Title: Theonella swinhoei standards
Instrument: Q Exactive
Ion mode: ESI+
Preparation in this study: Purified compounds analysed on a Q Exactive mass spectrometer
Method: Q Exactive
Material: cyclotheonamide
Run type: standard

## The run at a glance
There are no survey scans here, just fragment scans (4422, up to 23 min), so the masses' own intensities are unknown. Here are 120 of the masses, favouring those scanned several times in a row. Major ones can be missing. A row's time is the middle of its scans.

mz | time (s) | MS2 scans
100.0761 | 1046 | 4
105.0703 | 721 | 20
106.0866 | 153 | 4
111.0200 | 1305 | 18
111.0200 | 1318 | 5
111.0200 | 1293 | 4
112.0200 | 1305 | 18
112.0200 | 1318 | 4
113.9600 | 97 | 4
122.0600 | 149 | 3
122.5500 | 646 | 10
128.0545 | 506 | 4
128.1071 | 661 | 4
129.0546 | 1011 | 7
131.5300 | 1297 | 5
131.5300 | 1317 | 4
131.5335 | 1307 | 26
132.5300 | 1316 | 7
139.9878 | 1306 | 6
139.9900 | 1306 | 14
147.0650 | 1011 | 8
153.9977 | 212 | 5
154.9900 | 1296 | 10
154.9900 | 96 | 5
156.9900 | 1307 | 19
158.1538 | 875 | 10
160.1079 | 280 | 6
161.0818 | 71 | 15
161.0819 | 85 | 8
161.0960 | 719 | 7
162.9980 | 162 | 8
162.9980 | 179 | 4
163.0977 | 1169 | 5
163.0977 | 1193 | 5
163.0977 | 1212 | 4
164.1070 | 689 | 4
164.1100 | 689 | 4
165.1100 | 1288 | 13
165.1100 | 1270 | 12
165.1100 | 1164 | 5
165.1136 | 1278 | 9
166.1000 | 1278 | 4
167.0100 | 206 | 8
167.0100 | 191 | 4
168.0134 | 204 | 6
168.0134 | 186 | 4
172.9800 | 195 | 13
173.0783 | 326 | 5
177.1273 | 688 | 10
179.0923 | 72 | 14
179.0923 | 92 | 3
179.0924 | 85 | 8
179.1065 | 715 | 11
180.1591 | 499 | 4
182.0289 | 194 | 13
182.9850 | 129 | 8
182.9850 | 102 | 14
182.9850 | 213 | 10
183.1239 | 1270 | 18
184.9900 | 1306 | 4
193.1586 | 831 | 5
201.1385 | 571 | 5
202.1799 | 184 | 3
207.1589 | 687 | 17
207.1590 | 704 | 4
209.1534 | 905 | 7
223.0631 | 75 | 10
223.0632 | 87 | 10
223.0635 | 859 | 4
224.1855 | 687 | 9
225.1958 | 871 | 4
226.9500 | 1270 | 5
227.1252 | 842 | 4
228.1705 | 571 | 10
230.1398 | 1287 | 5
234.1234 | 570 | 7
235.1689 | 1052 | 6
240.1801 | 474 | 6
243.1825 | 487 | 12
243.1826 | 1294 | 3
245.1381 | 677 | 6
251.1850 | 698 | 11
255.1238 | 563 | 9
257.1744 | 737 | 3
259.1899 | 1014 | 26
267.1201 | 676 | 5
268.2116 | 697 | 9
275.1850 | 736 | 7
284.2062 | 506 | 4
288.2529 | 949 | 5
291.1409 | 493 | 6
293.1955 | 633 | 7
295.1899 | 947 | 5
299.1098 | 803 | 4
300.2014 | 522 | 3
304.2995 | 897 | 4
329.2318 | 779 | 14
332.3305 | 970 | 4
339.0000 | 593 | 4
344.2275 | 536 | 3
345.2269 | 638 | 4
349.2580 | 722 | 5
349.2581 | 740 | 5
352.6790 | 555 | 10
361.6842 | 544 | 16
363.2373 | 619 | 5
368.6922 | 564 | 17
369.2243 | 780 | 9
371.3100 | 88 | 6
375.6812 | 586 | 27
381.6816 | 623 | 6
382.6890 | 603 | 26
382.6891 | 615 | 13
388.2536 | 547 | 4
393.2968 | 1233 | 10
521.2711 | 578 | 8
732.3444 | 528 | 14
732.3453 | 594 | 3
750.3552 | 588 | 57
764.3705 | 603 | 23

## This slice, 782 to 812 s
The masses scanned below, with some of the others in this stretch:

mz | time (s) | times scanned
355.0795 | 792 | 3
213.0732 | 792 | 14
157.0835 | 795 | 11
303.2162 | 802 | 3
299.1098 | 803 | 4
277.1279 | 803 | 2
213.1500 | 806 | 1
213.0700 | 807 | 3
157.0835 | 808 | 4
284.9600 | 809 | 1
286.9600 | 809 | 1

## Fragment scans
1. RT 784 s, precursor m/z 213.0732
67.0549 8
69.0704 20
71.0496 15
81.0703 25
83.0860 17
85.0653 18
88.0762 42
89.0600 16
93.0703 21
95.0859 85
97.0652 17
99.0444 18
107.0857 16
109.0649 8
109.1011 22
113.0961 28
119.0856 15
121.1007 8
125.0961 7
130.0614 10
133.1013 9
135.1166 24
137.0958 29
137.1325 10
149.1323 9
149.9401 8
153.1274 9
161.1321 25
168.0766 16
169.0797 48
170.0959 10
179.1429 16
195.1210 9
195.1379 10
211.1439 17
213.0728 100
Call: Tentative composition C8H14NaO5+. This spectrum alone may not be enough to confirm it.
Fragment ions:
m/z 213.0728 C8H14NaO5+ (precursor)
m/z 109.0649 C7H9O+
m/z 99.0444 C5H7O2+ (C3H7NaO3 lost)
m/z 97.0652 C6H9O+ (C2H5NaO4 lost)
m/z 95.0859 C7H11+ (CH3NaO5 lost)
m/z 93.0703 C7H9+
m/z 89.0600 C4H9O2+ (C4H5NaO3 lost)
m/z 85.0653 C5H9O+ (C3H5NaO4 lost)
m/z 83.0860 C6H11+ (C2H3NaO5 lost)
m/z 81.0703 C6H9+ (C2H5NaO5 lost)
m/z 71.0496 C4H7O+ (C4H7NaO4 lost)
m/z 69.0704 C5H9+ (C3H5NaO5 lost)
m/z 67.0549 C5H7+ (C3H7NaO5 lost)

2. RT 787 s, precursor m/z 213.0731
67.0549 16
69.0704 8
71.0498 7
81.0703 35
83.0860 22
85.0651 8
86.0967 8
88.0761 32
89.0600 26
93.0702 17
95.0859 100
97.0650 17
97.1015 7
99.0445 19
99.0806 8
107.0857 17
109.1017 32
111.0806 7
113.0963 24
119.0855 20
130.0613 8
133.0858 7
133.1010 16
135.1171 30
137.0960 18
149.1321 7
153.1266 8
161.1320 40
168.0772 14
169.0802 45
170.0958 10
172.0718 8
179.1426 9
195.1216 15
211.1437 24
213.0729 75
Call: Tentative composition C8H14NaO5+. This spectrum alone may not be enough to confirm it.
Fragment ions:
m/z 213.0729 C8H14NaO5+ (precursor)
m/z 133.0858 C6H13O3+ (C2HNaO2 lost)
m/z 111.0806 C7H11O+ (CH3NaO4 lost)
m/z 99.0806 C6H11O+ (C2H3NaO4 lost)
m/z 99.0445 C5H7O2+ (C3H7NaO3 lost)
m/z 97.0650 C6H9O+ (C2H5NaO4 lost)
m/z 95.0859 C7H11+ (CH3NaO5 lost)
m/z 93.0702 C7H9+
m/z 89.0600 C4H9O2+ (C4H5NaO3 lost)
m/z 85.0651 C5H9O+ (C3H5NaO4 lost)
m/z 83.0860 C6H11+ (C2H3NaO5 lost)
m/z 81.0703 C6H9+ (C2H5NaO5 lost)
m/z 71.0498 C4H7O+ (C4H7NaO4 lost)
m/z 69.0704 C5H9+ (C3H5NaO5 lost)
m/z 67.0549 C5H7+ (C3H7NaO5 lost)

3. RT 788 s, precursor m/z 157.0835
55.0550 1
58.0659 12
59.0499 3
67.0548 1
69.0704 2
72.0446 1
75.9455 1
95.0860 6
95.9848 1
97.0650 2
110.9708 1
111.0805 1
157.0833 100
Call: Fragments with one fitting formula: 59.0499 C3H7O+.

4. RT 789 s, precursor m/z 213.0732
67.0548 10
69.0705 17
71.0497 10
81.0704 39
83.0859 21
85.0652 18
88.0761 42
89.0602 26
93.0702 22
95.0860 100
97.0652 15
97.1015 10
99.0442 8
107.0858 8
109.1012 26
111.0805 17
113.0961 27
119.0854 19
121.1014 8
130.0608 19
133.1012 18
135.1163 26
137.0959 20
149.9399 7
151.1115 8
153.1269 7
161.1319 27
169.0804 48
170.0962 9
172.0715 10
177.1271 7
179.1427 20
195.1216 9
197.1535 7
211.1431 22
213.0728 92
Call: Tentative composition C8H14NaO5+. This spectrum alone may not be enough to confirm it.
Fragment ions:
m/z 213.0728 C8H14NaO5+ (precursor)
m/z 111.0805 C7H11O+ (CH3NaO4 lost)
m/z 99.0442 C5H7O2+ (C3H7NaO3 lost)
m/z 97.0652 C6H9O+ (C2H5NaO4 lost)
m/z 95.0860 C7H11+ (CH3NaO5 lost)
m/z 93.0702 C7H9+
m/z 89.0602 C4H9O2+ (C4H5NaO3 lost)
m/z 85.0652 C5H9O+ (C3H5NaO4 lost)
m/z 83.0859 C6H11+ (C2H3NaO5 lost)
m/z 81.0704 C6H9+ (C2H5NaO5 lost)
m/z 71.0497 C4H7O+ (C4H7NaO4 lost)
m/z 69.0705 C5H9+ (C3H5NaO5 lost)
m/z 67.0548 C5H7+ (C3H7NaO5 lost)

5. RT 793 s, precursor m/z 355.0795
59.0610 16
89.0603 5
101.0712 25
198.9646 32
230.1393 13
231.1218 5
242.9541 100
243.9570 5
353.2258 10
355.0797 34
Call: Fragments with one fitting formula: 101.0712 C4H9N2O+, 59.0610 C2H7N2+.

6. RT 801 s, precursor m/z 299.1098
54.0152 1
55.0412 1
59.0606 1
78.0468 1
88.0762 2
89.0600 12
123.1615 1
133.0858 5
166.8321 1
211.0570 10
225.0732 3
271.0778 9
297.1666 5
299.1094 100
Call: Tentative composition C12H20NaO7+. A better scan would help confirm this.

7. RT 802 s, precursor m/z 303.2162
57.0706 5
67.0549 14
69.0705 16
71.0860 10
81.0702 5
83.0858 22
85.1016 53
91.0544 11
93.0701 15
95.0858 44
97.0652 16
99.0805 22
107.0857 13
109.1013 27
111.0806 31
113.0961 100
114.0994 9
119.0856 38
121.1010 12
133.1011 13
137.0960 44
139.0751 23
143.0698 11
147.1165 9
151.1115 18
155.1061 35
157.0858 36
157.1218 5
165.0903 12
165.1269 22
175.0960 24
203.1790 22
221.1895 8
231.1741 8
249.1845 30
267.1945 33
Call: Likely formula C16H30O5 ([M+H]+, ion C16H31O5+).
Fragment ions:
m/z 249.1845 C16H25O2+ (3 H2O lost)
m/z 231.1741 C16H23O+
m/z 221.1895 C15H25O+
m/z 203.1790 C15H23+
m/z 175.0960 C8H15O4+ (C8H16O lost)
m/z 165.1269 C11H17O+
m/z 157.1218 C9H17O2+ (C7H14O3 lost)
m/z 157.0858 C8H13O3+ (C8H18O2 lost)
m/z 155.1061 C9H15O2+ (C7H16O3 lost)
m/z 151.1115 C10H15O+
m/z 147.1165 C11H15+
m/z 143.0698 C7H11O3+ (C9H20O2 lost)
m/z 139.0751 C8H11O2+
m/z 137.0960 C9H13O+
m/z 133.1011 C10H13+
m/z 121.1010 C9H13+
m/z 119.0856 C9H11+
m/z 113.0961 C7H13O+ (C9H18O4 lost)
m/z 111.0806 C7H11O+ (C9H20O4 lost)
m/z 109.1013 C8H13+ (C8H18O5 lost)
m/z 107.0857 C8H11+
m/z 99.0805 C6H11O+
m/z 97.0652 C6H9O+
m/z 95.0858 C7H11+
m/z 93.0701 C7H9+
m/z 91.0544 C7H7+
m/z 85.1016 C6H13+
m/z 83.0858 C6H11+
m/z 81.0702 C6H9+
m/z 71.0860 C5H11+
m/z 69.0705 C5H9+
m/z 67.0549 C5H7+
m/z 57.0706 C4H9+

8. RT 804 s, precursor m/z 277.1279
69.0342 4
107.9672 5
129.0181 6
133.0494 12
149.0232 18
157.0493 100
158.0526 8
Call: Triethyl citrate, C12H20O7, [M+H]+, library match (level 2). SMILES CCOC(=O)CC(O)(CC(=O)OCC)C(=O)OCC. (Carboxylic acids and derivatives).
Fragment ions:
m/z 157.0493 C7H9O4+ (C5H12O3 lost)
m/z 133.0494 C5H9O4+ (C7H12O3 lost)
m/z 129.0181 C5H5O4+ (C7H16O3 lost)

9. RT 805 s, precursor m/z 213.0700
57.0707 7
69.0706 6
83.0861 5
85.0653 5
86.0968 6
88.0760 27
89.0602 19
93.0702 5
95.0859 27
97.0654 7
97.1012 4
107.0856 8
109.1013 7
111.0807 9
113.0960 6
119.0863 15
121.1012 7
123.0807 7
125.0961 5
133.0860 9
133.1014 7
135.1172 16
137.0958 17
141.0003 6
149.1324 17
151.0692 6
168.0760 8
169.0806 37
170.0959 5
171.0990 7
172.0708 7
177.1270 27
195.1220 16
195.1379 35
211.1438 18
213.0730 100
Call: Precursor loses CO2 to 169.0806. Fragments with one fitting formula: 123.0807 C8H11O+, 121.1012 C9H13+, 119.0863 C9H11+, 111.0807 C7H11O+, 109.1013 C8H13+, 107.0856 C8H11+, 97.1012 C7H13+, 97.0654 C6H9O+, 95.0859 C7H11+, 93.0702 C7H9+, 88.0760 C4H10NO+, 86.0968 C5H12N+, 85.0653 C5H9O+, 83.0861 C6H11+, 69.0706 C5H9+, 57.0707 C4H9+.

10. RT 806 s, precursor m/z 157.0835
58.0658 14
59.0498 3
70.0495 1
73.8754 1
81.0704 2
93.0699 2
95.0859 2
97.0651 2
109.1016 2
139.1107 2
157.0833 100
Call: Fragments with one fitting formula: 59.0498 C3H7O+.

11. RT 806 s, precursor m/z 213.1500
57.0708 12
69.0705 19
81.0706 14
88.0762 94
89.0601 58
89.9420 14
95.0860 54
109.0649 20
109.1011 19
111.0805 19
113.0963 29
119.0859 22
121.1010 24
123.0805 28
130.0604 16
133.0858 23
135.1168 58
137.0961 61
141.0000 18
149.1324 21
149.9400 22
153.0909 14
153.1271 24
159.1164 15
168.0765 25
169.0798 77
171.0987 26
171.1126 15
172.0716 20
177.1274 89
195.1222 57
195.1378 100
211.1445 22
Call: Fragments with one fitting formula: 149.1324 C11H17+, 135.1168 C10H15+, 121.1010 C9H13+, 113.0963 C7H13O+, 109.1011 C8H13+, 109.0649 C7H9O+, 95.0860 C7H11+, 89.0601 C4H9O2+, 81.0706 C6H9+, 69.0705 C5H9+, 57.0708 C4H9+.

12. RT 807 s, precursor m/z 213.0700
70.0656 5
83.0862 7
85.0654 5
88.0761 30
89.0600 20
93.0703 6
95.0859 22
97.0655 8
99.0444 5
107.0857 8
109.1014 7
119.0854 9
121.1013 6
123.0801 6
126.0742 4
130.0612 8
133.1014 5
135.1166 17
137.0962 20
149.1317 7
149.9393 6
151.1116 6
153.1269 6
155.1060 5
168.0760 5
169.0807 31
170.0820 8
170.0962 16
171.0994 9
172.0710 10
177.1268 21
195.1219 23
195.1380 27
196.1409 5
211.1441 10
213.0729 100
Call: Precursor loses CO2 to 169.0807. Fragments with one fitting formula: 121.1013 C9H13+, 119.0854 C9H11+, 109.1014 C8H13+, 107.0857 C8H11+, 99.0444 C5H7O2+, 97.0655 C6H9O+, 95.0859 C7H11+, 93.0703 C7H9+, 88.0761 C4H10NO+, 85.0654 C5H9O+, 83.0862 C6H11+, 70.0656 C4H8N+.

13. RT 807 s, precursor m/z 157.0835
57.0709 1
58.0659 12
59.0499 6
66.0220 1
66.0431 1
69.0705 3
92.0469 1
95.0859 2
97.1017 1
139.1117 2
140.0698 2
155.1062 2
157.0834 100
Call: Tentative composition C6H14NaO3+. This spectrum alone may not be enough to confirm it.

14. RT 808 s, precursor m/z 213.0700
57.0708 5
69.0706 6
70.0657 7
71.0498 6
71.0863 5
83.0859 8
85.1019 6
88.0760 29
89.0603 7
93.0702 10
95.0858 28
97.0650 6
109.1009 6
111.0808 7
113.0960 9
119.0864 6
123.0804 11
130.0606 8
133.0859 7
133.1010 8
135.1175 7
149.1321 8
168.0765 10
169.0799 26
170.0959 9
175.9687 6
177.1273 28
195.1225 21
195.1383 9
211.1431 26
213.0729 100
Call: Precursor loses CO2 to 169.0799. Fragments with one fitting formula: 119.0864 C9H11+, 111.0808 C7H11O+, 109.1009 C8H13+, 97.0650 C6H9O+, 95.0858 C7H11+, 93.0702 C7H9+, 88.0760 C4H10NO+, 85.1019 C6H13+, 83.0859 C6H11+, 71.0863 C5H11+, 71.0498 C4H7O+, 70.0657 C4H8N+, 69.0706 C5H9+, 57.0708 C4H9+.

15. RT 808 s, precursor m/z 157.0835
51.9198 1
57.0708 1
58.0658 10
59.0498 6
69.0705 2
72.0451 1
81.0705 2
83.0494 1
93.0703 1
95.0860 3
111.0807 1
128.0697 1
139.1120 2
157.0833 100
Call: Tentative composition C6H14NaO3+. This spectrum alone may not be enough to confirm it.

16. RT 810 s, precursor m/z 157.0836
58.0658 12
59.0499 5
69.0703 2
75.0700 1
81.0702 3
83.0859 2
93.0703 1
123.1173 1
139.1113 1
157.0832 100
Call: Tentative composition C6H14NaO3+. This spectrum alone may not be enough to confirm it.

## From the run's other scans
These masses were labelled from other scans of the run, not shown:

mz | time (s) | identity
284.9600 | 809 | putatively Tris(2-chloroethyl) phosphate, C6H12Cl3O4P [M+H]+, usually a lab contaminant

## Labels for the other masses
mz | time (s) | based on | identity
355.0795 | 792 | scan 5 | not assigned
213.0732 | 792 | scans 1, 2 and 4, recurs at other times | tentatively C8H14NaO5+ (perhaps background, or a peak's tail)
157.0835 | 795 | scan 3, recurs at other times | not assigned (perhaps background, or a peak's tail)
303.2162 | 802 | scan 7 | probably C16H30O5 [M+H]+
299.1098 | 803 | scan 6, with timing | probably [M+Na]+ of the molecule that gives 277.1279 (putatively Triethyl citrate), usually a lab contaminant
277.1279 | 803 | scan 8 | putatively Triethyl citrate, C12H20O7 [M+H]+, usually a lab contaminant
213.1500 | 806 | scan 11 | not assigned
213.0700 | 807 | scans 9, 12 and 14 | not assigned
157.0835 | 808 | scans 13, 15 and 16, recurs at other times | tentatively C6H14NaO3+ (perhaps background, or a peak's tail)
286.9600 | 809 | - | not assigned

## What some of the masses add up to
- At 803 s, 2 masses probably come from one molecule, putatively Triethyl citrate (C12H20O7), usually a lab contaminant: 277.1279 [M+H]+ and 299.1098 [M+Na]+.